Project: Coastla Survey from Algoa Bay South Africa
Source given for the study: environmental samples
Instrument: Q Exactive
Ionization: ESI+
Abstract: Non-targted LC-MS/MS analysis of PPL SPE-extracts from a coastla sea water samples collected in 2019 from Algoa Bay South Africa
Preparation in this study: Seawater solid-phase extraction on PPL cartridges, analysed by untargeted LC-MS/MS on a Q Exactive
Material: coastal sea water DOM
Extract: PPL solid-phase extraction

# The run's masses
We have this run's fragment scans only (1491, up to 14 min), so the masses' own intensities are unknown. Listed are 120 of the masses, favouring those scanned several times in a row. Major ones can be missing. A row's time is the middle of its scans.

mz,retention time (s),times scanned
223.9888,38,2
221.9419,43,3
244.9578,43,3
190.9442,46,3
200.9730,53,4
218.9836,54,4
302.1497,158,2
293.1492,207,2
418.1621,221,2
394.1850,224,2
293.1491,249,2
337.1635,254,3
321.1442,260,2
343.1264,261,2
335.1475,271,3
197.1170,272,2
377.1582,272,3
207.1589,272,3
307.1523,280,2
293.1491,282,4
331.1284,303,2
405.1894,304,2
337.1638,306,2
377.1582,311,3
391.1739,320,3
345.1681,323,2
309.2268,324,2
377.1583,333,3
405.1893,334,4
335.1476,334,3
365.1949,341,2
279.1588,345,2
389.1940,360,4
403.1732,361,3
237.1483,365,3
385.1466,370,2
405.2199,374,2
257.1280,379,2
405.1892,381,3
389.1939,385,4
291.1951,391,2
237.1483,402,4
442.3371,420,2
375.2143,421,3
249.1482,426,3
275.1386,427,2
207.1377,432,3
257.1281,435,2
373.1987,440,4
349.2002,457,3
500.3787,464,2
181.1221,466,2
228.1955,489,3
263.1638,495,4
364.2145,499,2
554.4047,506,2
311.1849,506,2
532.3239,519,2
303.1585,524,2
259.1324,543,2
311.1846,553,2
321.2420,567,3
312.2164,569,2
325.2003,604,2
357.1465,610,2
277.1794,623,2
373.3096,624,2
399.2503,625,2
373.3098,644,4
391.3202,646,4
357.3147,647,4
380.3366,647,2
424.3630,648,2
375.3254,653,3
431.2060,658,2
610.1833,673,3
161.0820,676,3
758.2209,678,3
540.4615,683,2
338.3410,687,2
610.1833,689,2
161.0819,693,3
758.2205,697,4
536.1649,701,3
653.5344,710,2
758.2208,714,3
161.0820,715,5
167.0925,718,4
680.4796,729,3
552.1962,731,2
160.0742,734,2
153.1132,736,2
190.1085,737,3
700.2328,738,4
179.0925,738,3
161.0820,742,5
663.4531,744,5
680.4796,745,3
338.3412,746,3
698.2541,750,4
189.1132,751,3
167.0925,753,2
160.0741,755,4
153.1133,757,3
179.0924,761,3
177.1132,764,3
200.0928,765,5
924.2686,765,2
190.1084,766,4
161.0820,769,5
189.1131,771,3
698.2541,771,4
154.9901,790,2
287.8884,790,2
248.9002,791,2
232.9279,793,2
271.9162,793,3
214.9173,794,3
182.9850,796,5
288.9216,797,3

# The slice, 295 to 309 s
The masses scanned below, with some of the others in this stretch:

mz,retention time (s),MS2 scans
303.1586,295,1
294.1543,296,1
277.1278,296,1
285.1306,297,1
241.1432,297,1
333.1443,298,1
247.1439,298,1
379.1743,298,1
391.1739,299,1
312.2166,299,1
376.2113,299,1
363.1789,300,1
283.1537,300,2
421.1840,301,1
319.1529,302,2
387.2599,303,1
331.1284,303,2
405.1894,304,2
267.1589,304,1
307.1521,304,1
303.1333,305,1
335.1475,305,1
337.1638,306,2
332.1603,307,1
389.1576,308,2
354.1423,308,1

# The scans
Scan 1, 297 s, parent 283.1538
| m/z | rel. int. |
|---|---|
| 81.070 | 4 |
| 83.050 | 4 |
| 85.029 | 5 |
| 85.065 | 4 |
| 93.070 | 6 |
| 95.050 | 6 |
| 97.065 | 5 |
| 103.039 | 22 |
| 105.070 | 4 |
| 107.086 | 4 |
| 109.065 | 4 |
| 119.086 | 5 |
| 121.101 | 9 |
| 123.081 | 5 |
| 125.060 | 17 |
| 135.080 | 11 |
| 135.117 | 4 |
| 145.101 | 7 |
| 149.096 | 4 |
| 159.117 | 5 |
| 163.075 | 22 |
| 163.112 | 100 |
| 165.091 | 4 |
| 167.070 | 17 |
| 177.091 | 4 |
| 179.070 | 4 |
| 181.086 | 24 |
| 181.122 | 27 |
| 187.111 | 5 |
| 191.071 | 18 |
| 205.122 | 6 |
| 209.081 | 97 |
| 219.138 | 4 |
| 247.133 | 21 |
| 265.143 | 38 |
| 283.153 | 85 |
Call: Ion C15H23O5+, likely [M+H]+ of C15H22O5; structure open.
Fragment ions:
  81.070: C6H9+
  83.050: C5H7O+
  85.029: C4H5O2+
  93.070: C7H9+
  95.050: C6H7O+
  97.065: C6H9O+
  103.039: C4H7O3+
  105.070: C8H9+
  107.086: C8H11+
  119.086: C9H11+
  123.081: C8H11O+
  125.060: C7H9O2+
  135.080: C9H11O+
  135.117: C10H15+
  159.117: C12H15+
  163.075: C10H11O2+
  163.112: C11H15O+
  165.091: C10H13O2+
  167.070: C9H11O3+
  181.086: C10H13O3+
  181.122: C11H17O2+
  187.111: C13H15O+
  205.122: C13H17O2+
  209.081: C11H13O4+
  247.133: C15H19O3+
  265.143: C15H21O4+
  283.153: C15H23O5+ (precursor)
Ranked candidates for C15H22O5 [M+H]+:
  artemisinin, CC1CCC2C(C)C(=O)OC3OC4(C)CCC1C32OO4 0.25
  CC1CCC2C(C)C(=O)OC23C2OOC(C)(CCC13)O2 0.09
  CC1CCC23OOC(C)(O2)C2OC3(C1)C(C)C(=O)C2C 0.06
  Pleurospiroketal E, CC1=C2CCC(C)(O)C(O)C2OC12OC(C)(C)CC2=O 0.06
  none of these 0.54

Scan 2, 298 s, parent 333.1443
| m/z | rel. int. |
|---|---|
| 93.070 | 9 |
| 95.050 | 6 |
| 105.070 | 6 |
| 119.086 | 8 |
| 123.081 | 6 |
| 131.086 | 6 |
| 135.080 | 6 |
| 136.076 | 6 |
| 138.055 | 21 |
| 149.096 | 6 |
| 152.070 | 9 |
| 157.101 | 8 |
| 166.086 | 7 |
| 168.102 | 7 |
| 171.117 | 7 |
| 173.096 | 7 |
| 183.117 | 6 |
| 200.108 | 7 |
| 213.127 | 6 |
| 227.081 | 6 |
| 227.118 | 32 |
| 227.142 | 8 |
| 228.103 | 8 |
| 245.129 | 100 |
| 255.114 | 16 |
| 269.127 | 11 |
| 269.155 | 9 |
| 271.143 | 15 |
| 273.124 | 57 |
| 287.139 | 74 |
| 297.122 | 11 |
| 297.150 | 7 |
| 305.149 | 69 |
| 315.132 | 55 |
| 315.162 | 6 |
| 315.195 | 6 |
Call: Ion C17H21N2O5+, likely [M+H]+ of C17H20N2O5; structure open.
Fragment ions:
  93.070: C7H9+
  95.050: C6H7O+
  105.070: C8H9+
  119.086: C9H11+
  123.081: C8H11O+
  131.086: C10H11+
  135.080: C9H11O+
  136.076: C8H10NO+
  138.055: C7H8NO2+
  149.096: C10H13O+
  152.070: C8H10NO2+
  157.101: C12H13+
  166.086: C9H12NO2+
  168.102: C9H14NO2+
  171.117: C13H15+
  173.096: C12H13O+
  183.117: C14H15+
  200.108: C13H14NO+
  213.127: C15H17O+
  227.081: C13H11N2O2+
  227.118: C14H15N2O+
  228.103: C14H14NO2+
  245.129: C14H17N2O2+
  255.114: C15H15N2O2+
  269.127: C13H19NO5+•
  273.124: C15H17N2O3+
  287.139: C16H19N2O3+
  305.149: C16H21N2O4+

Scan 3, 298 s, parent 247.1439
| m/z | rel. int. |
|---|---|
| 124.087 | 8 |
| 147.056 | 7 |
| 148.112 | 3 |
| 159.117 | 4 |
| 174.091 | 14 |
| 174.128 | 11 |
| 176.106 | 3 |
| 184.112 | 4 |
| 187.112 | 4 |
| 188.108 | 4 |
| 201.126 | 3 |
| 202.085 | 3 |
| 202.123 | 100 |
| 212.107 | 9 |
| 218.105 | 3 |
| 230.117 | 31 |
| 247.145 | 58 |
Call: Composition C14H19N2O2+; not identified further.
Fragment ions:
  147.056: C8H7N2O+
  159.117: C12H15+
  174.091: C11H12NO+
  174.128: C12H16N+
  202.123: C13H16NO+
  212.107: C14H14NO+
  230.117: C14H16NO2+
  247.145: C14H19N2O2+ (precursor)

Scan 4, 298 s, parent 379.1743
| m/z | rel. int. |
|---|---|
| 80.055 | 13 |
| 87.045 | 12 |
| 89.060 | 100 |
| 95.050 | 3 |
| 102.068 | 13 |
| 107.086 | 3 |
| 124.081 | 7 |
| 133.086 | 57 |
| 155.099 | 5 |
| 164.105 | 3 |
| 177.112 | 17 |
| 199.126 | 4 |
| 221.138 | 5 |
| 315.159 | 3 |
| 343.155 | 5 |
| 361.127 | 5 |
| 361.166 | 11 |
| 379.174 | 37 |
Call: Ion C20H27O7+, likely [M+H]+ of C20H26O7; structure open.
Fragment ions:
  87.045: C4H7O2+
  89.060: C4H9O2+
  177.112: C8H17O4+
  343.155: C20H23O5+
  361.166: C20H25O6+
  379.174: C20H27O7+ (precursor)

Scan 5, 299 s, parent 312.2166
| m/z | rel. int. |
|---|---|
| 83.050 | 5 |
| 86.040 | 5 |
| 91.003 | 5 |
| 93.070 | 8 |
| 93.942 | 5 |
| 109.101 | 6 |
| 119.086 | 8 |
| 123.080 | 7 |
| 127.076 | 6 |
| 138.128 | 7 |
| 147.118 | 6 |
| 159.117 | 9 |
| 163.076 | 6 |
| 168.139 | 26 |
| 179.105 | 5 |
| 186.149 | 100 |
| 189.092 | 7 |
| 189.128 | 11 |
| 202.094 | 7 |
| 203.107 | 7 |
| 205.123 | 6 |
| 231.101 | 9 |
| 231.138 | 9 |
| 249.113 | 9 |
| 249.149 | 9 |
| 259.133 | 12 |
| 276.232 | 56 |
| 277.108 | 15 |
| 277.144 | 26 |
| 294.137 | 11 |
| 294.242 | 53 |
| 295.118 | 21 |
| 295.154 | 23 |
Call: Tentative composition C17H30NO4+. Much of the strong signal is not assigned to this ion.

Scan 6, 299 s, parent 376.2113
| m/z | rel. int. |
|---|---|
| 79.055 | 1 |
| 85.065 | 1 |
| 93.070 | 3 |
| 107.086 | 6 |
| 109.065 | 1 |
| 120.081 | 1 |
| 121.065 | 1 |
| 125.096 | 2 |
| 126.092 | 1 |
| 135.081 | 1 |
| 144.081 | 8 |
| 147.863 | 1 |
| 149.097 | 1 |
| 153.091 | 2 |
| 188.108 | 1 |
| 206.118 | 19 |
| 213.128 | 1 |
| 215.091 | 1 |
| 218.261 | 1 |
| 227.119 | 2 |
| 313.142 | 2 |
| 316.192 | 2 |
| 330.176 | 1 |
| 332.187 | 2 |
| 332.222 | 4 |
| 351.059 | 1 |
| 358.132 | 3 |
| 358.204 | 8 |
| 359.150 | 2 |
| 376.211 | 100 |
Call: Composition C21H30NO5+; not identified further.
Fragment ions:
  79.055: C6H7+
  85.065: C5H9O+
  93.070: C7H9+
  107.086: C8H11+
  109.065: C7H9O+
  120.081: C8H10N+
  121.065: C8H9O+
  125.096: C8H13O+
  126.092: C7H12NO+
  135.081: C9H11O+
  144.081: C10H10N+
  149.097: C10H13O+
  153.091: C9H13O2+
  188.108: C12H14NO+
  206.118: C12H16NO2+
  213.128: C15H17O+
  316.192: C19H26NO3+
  332.187: C19H26NO4+
  332.222: C20H30NO3+
  376.211: C21H30NO5+ (precursor)

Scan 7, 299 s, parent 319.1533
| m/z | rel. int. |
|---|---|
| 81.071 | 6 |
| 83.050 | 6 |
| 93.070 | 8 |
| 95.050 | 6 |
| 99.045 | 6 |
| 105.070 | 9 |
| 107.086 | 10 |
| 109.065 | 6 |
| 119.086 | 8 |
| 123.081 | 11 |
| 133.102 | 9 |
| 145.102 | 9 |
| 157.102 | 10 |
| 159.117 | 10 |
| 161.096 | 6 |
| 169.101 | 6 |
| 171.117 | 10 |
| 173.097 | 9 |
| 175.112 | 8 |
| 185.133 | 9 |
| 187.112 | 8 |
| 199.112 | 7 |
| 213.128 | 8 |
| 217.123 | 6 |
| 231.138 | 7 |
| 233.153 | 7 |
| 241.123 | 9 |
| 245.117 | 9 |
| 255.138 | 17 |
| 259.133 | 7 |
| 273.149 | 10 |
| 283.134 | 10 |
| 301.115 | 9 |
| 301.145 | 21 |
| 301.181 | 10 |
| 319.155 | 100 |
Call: Ion C18H23O5+, likely [M+H]+ of C18H22O5; structure open.
Fragment ions:
  81.071: C6H9+
  83.050: C5H7O+
  93.070: C7H9+
  95.050: C6H7O+
  99.045: C5H7O2+
  105.070: C8H9+
  107.086: C8H11+
  109.065: C7H9O+
  119.086: C9H11+
  123.081: C8H11O+
  157.102: C12H13+
  159.117: C12H15+
  161.096: C11H13O+
  169.101: C13H13+
  171.117: C13H15+
  173.097: C12H13O+
  175.112: C12H15O+
  185.133: C14H17+
  187.112: C13H15O+
  199.112: C14H15O+
  213.128: C15H17O+
  217.123: C14H17O2+
  231.138: C15H19O2+
  233.153: C15H21O2+
  241.123: C16H17O2+
  245.117: C15H17O3+
  255.138: C17H19O2+
  259.133: C16H19O3+
  273.149: C17H21O3+
  283.134: C18H19O3+
  319.155: C18H23O5+ (precursor)
Ranked candidates for C18H22O5 [M+H]+:
  Laurycolactone A, CC1=CC(=O)C2(C)C1CC(=O)C1(C)C3C(=O)OC(C3C)C(O)C21 0.24
  3-hydroxy-5,17-dioxo-4,5-secoestra-2,10-diene-3-oic acid, CC12CCC3C(=CC=C(O)C(=O)O)C(=O)CCC3C1CCC2=O 0.08
  CC12OC34CC5CC3C3OC(=O)CC6CCCC(O1)(C4C5)C63O2 0.04
  none of these 0.64

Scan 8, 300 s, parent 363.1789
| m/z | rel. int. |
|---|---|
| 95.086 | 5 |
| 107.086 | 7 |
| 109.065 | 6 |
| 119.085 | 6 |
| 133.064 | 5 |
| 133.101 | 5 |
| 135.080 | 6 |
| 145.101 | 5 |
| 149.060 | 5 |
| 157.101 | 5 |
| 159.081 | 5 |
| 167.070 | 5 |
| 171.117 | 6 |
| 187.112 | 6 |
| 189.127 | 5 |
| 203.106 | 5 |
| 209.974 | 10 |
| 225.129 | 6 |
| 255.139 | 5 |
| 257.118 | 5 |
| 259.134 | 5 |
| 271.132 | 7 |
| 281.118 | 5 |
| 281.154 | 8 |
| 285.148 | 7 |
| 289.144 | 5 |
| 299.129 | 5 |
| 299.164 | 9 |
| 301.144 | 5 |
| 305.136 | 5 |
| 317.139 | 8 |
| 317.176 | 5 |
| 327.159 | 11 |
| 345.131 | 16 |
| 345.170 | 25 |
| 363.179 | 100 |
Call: Tentative composition C20H27O6+.
Fragment ions:
  95.086: C7H11+
  107.086: C8H11+
  109.065: C7H9O+
  119.085: C9H11+
  133.064: C9H9O+
  135.080: C9H11O+
  149.060: C9H9O2+
  157.101: C12H13+
  159.081: C11H11O+
  167.070: C9H11O3+
  171.117: C13H15+
  187.112: C13H15O+
  189.127: C13H17O+
  225.129: C16H17O+
  255.139: C17H19O2+
  257.118: C16H17O3+
  259.134: C16H19O3+
  281.118: C18H17O3+
  281.154: C19H21O2+
  285.148: C18H21O3+
  289.144: C17H21O4+
  299.129: C18H19O4+
  299.164: C19H23O3+
  301.144: C18H21O4+
  317.139: C18H21O5+
  317.176: C19H25O4+
  327.159: C20H23O4+
  345.170: C20H25O5+
  363.179: C20H27O6+ (precursor)

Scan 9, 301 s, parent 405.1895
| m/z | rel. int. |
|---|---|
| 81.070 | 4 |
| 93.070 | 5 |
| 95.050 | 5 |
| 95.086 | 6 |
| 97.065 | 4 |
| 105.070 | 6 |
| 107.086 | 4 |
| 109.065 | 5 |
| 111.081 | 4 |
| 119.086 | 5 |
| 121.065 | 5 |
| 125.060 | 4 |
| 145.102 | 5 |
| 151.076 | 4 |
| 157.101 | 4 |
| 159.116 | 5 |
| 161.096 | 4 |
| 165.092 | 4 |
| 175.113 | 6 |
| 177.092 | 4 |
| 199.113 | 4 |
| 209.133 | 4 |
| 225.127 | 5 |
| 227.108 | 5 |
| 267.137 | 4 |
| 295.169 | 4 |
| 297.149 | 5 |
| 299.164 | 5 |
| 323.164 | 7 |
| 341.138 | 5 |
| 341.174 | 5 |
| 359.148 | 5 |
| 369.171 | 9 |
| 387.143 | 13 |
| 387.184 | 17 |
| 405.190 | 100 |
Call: Tentative composition C22H29O7+. A better scan would help confirm this.
Fragment ions:
  81.070: C6H9+
  93.070: C7H9+
  95.050: C6H7O+
  95.086: C7H11+
  97.065: C6H9O+
  105.070: C8H9+
  107.086: C8H11+
  109.065: C7H9O+
  111.081: C7H11O+
  119.086: C9H11+
  121.065: C8H9O+
  125.060: C7H9O2+
  151.076: C9H11O2+
  157.101: C12H13+
  159.116: C12H15+
  161.096: C11H13O+
  165.092: C10H13O2+
  175.113: C12H15O+
  177.092: C11H13O2+
  209.133: C16H17+
  225.127: C16H17O+
  227.108: C15H15O2+
  295.169: C20H23O2+
  297.149: C19H21O3+
  299.164: C19H23O3+
  323.164: C21H23O3+
  341.138: C20H21O5+
  369.171: C22H25O5+
  405.190: C22H29O7+ (precursor)

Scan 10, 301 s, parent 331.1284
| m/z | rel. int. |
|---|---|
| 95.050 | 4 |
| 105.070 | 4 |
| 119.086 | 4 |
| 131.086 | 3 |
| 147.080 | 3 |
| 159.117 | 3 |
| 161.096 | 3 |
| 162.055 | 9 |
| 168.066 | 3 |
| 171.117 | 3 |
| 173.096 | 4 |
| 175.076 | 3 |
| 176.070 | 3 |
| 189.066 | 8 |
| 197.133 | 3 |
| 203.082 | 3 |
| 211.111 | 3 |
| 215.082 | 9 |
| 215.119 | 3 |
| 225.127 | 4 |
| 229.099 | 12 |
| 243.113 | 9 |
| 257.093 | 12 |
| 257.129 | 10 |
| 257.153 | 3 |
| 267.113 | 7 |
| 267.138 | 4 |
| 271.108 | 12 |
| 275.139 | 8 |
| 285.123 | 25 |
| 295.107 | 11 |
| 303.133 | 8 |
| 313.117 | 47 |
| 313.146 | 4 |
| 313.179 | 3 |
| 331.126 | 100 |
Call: Losses from the precursor: 2 H2O to 295.107, CH2O2 to 285.123, C2H4O2 to 271.108, C2H2O3 to 257.129. By mass alone: 171.117 C13H15+, 168.066 C8H10NO3+, 159.117 C12H15+, 147.080 C10H11O+, 131.086 C10H11+, 119.086 C9H11+, 105.070 C8H9+, 95.050 C6H7O+.

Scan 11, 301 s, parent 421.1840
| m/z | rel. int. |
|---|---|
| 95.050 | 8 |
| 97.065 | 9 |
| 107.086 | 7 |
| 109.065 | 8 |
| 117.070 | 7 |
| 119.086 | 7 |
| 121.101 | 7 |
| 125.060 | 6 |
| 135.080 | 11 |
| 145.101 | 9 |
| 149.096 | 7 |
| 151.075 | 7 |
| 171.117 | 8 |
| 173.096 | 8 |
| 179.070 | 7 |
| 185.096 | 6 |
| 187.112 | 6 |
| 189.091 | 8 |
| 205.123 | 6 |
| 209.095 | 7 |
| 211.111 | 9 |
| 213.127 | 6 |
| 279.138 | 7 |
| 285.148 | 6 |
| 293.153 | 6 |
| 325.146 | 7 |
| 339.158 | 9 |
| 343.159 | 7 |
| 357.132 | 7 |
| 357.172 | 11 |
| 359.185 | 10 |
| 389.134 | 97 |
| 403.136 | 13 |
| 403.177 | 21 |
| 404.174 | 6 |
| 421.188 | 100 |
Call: Tentative composition C22H29O8+. A better scan would help confirm this.

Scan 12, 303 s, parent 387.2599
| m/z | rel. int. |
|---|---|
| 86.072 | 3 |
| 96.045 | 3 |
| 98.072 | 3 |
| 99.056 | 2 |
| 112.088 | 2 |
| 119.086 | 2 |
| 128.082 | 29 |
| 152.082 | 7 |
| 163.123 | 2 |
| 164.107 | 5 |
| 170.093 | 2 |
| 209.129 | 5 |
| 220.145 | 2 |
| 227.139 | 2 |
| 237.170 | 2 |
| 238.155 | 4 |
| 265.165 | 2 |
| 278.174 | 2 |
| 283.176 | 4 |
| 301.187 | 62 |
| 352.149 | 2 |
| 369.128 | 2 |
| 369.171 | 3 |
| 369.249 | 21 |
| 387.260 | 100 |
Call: Ion C18H35N4O5+, likely [M+H]+ of C18H34N4O5; structure open.
Fragment ions:
  86.072: C3H8N3+
  96.045: C5H6NO+
  98.072: C4H8N3+
  128.082: C5H10N3O+
  152.082: C7H10N3O+
  164.107: C10H14NO+
  209.129: C11H17N2O2+
  238.155: C12H20N3O2+
  283.176: C13H23N4O3+
  301.187: C13H25N4O4+
  369.249: C18H33N4O4+
  387.260: C18H35N4O5+ (precursor)

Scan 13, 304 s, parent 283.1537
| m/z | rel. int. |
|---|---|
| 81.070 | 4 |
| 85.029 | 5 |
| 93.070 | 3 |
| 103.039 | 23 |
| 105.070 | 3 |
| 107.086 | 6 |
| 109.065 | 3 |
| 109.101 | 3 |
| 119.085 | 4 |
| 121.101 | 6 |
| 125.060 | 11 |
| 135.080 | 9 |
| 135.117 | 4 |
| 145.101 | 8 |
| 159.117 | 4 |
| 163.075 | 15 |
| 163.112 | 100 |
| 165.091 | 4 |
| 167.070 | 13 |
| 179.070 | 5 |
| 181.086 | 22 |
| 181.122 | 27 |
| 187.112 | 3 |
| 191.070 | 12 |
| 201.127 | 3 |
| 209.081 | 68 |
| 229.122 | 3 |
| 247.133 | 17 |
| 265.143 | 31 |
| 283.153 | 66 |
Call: Ion C15H23O5+, likely [M+H]+ of C15H22O5; structure open.
Fragment ions:
  81.070: C6H9+
  85.029: C4H5O2+
  103.039: C4H7O3+
  107.086: C8H11+
  125.060: C7H9O2+
  135.080: C9H11O+
  135.117: C10H15+
  163.075: C10H11O2+
  163.112: C11H15O+
  167.070: C9H11O3+
  179.070: C10H11O3+
  181.086: C10H13O3+
  181.122: C11H17O2+
  209.081: C11H13O4+
  247.133: C15H19O3+
  265.143: C15H21O4+
  283.153: C15H23O5+ (precursor)
Ranked candidates for C15H22O5 [M+H]+:
  artemisinin, CC1CCC2C(C)C(=O)OC3OC4(C)CCC1C32OO4 0.25
  CC1CCC2C(C)C(=O)OC23C2OOC(C)(CCC13)O2 0.09
  CC1CCC23OOC(C)(O2)C2OC3(C1)C(C)C(=O)C2C 0.06
  Pleurospiroketal E, CC1=C2CCC(C)(O)C(O)C2OC12OC(C)(C)CC2=O 0.06
  none of these 0.54

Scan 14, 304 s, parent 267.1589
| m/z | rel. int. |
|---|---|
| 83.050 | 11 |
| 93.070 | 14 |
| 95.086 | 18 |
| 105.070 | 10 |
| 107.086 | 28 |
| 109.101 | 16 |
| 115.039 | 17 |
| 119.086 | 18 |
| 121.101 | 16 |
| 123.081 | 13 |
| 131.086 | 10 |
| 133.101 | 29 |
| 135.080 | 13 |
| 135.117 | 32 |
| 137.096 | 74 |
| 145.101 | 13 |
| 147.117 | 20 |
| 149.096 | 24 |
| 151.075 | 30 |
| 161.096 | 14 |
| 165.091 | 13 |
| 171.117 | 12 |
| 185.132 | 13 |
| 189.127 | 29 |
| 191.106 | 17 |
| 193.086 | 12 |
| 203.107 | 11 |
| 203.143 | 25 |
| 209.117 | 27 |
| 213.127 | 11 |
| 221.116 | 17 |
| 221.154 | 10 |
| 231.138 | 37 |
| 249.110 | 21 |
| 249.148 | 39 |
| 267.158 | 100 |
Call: Losses from the precursor: 2 H2O to 231.138, 3 H2O to 213.127, CH2O2 + H2O to 203.143, C5H8O4 to 135.117. By mass alone: 161.096 C11H13O+, 149.096 C10H13O+, 147.117 C11H15+, 137.096 C9H13O+, 135.117 C10H15+, 135.080 C9H11O+, 131.086 C10H11+, 123.081 C8H11O+, 119.086 C9H11+, 115.039 C5H7O3+, 109.101 C8H13+, 107.086 C8H11+, 105.070 C8H9+, 93.070 C7H9+, 83.050 C5H7O+.

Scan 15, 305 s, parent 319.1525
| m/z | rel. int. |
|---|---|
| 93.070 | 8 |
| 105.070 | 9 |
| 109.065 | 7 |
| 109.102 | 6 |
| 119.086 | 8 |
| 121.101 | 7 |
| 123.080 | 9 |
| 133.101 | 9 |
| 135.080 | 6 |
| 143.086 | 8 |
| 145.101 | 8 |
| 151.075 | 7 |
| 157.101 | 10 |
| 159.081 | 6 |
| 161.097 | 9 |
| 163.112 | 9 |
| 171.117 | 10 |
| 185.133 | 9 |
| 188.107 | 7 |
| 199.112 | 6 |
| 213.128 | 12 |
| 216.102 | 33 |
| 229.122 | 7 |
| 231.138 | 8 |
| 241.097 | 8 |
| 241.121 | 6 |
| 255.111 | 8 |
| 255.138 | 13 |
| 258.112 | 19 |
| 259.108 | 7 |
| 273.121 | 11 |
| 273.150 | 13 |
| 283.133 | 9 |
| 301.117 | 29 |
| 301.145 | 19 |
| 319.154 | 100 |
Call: Ion C18H23O5+, likely [M+H]+ of C18H22O5; structure open. A better scan would help confirm this.
Fragment ions:
  93.070: C7H9+
  105.070: C8H9+
  109.065: C7H9O+
  109.102: C8H13+
  119.086: C9H11+
  123.080: C8H11O+
  135.080: C9H11O+
  143.086: C11H11+
  151.075: C9H11O2+
  157.101: C12H13+
  159.081: C11H11O+
  161.097: C11H13O+
  163.112: C11H15O+
  171.117: C13H15+
  185.133: C14H17+
  199.112: C14H15O+
  213.128: C15H17O+
  229.122: C15H17O2+
  231.138: C15H19O2+
  255.138: C17H19O2+
  273.150: C17H21O3+
  283.133: C18H19O3+
  301.145: C18H21O4+
  319.154: C18H23O5+ (precursor)
Ranked candidates for C18H22O5 [M+H]+:
  Laurycolactone A, CC1=CC(=O)C2(C)C1CC(=O)C1(C)C3C(=O)OC(C3C)C(O)C21 0.22
  3-hydroxy-5,17-dioxo-4,5-secoestra-2,10-diene-3-oic acid, CC12CCC3C(=CC=C(O)C(=O)O)C(=O)CCC3C1CCC2=O 0.07
  CC12OC34CC5CC3C3OC(=O)CC6CCCC(O1)(C4C5)C63O2 0.04
  none of these 0.67

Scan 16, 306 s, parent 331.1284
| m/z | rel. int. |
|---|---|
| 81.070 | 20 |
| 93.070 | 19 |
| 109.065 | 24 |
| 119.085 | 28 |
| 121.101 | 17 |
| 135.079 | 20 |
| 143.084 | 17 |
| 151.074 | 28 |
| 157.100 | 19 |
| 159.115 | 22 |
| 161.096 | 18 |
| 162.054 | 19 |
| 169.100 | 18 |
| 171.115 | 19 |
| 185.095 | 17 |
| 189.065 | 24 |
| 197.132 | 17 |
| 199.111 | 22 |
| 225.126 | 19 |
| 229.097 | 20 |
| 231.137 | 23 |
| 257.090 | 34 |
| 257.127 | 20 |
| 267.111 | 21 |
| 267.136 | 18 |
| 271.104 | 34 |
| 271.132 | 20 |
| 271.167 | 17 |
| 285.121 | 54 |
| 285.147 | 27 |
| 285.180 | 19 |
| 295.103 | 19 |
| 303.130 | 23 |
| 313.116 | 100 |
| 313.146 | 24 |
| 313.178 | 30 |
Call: By mass alone: 119.085 C9H11+, 109.065 C7H9O+, 93.070 C7H9+, 81.070 C6H9+.

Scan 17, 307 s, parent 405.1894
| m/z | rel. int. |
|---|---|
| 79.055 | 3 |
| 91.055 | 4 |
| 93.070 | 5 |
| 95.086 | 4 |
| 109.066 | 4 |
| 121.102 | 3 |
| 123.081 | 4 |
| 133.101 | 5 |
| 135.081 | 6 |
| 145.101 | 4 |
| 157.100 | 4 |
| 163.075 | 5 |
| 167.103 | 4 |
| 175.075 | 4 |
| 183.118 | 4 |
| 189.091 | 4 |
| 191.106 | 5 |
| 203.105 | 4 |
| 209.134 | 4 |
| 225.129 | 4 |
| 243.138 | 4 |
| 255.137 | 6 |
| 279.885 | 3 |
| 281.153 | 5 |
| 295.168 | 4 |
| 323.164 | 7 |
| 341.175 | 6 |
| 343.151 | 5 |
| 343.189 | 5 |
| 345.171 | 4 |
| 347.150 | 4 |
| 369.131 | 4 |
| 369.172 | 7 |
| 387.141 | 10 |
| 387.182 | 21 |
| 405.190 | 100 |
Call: Tentative composition C22H29O7+.
Fragment ions:
  79.055: C6H7+
  91.055: C7H7+
  93.070: C7H9+
  95.086: C7H11+
  123.081: C8H11O+
  135.081: C9H11O+
  157.100: C12H13+
  163.075: C10H11O2+
  175.075: C11H11O2+
  189.091: C12H13O2+
  191.106: C12H15O2+
  209.134: C16H17+
  243.138: C16H19O2+
  281.153: C19H21O2+
  323.164: C21H23O3+
  341.175: C21H25O4+
  345.171: C20H25O5+
  347.150: C19H23O6+
  387.182: C22H27O6+
  405.190: C22H29O7+ (precursor)

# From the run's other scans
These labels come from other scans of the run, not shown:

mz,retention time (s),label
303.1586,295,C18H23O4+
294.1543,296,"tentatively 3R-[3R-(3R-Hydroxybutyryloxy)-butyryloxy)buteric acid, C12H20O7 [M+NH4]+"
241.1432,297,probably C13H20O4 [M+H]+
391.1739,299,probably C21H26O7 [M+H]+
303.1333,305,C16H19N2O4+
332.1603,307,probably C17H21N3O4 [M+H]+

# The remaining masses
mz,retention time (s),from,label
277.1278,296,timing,probably [M+H]+ of the molecule that gives 294.1543 (C12H20O7)
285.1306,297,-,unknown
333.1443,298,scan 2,probably C17H20N2O5 [M+H]+
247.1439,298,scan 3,C14H19N2O2+
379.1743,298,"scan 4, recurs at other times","probably C20H26O7 [M+H]+ (perhaps background, or a peak's tail)"
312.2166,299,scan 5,tentatively C17H30NO4+ (the spectrum may be mixed)
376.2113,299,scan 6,C21H30NO5+
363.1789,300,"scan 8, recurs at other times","tentatively C20H27O6+ (perhaps background, or a peak's tail)"
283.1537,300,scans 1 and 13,probably C15H22O5 [M+H]+
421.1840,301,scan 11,tentatively C22H29O8+
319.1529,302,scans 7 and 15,probably C18H22O5 [M+H]+
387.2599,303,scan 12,probably C18H34N4O5 [M+H]+
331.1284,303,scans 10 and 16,unknown
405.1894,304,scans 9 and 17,tentatively C22H29O7+
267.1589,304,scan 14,unknown
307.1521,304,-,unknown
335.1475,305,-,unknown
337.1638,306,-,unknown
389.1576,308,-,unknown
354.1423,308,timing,probably [M+Na]+ of the molecule that gives 332.1603 (C17H21N3O4)

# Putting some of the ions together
- At 296 s, 2 masses probably come from one molecule, tentatively 3R-[3R-(3R-Hydroxybutyryloxy)-butyryloxy)buteric acid (C12H20O7): 294.1543 [M+NH4]+ and 277.1278 [M+H]+.
- At 307 s, 2 masses probably come from one molecule, C17H21N3O4: 332.1603 [M+H]+ and 354.1423 [M+Na]+.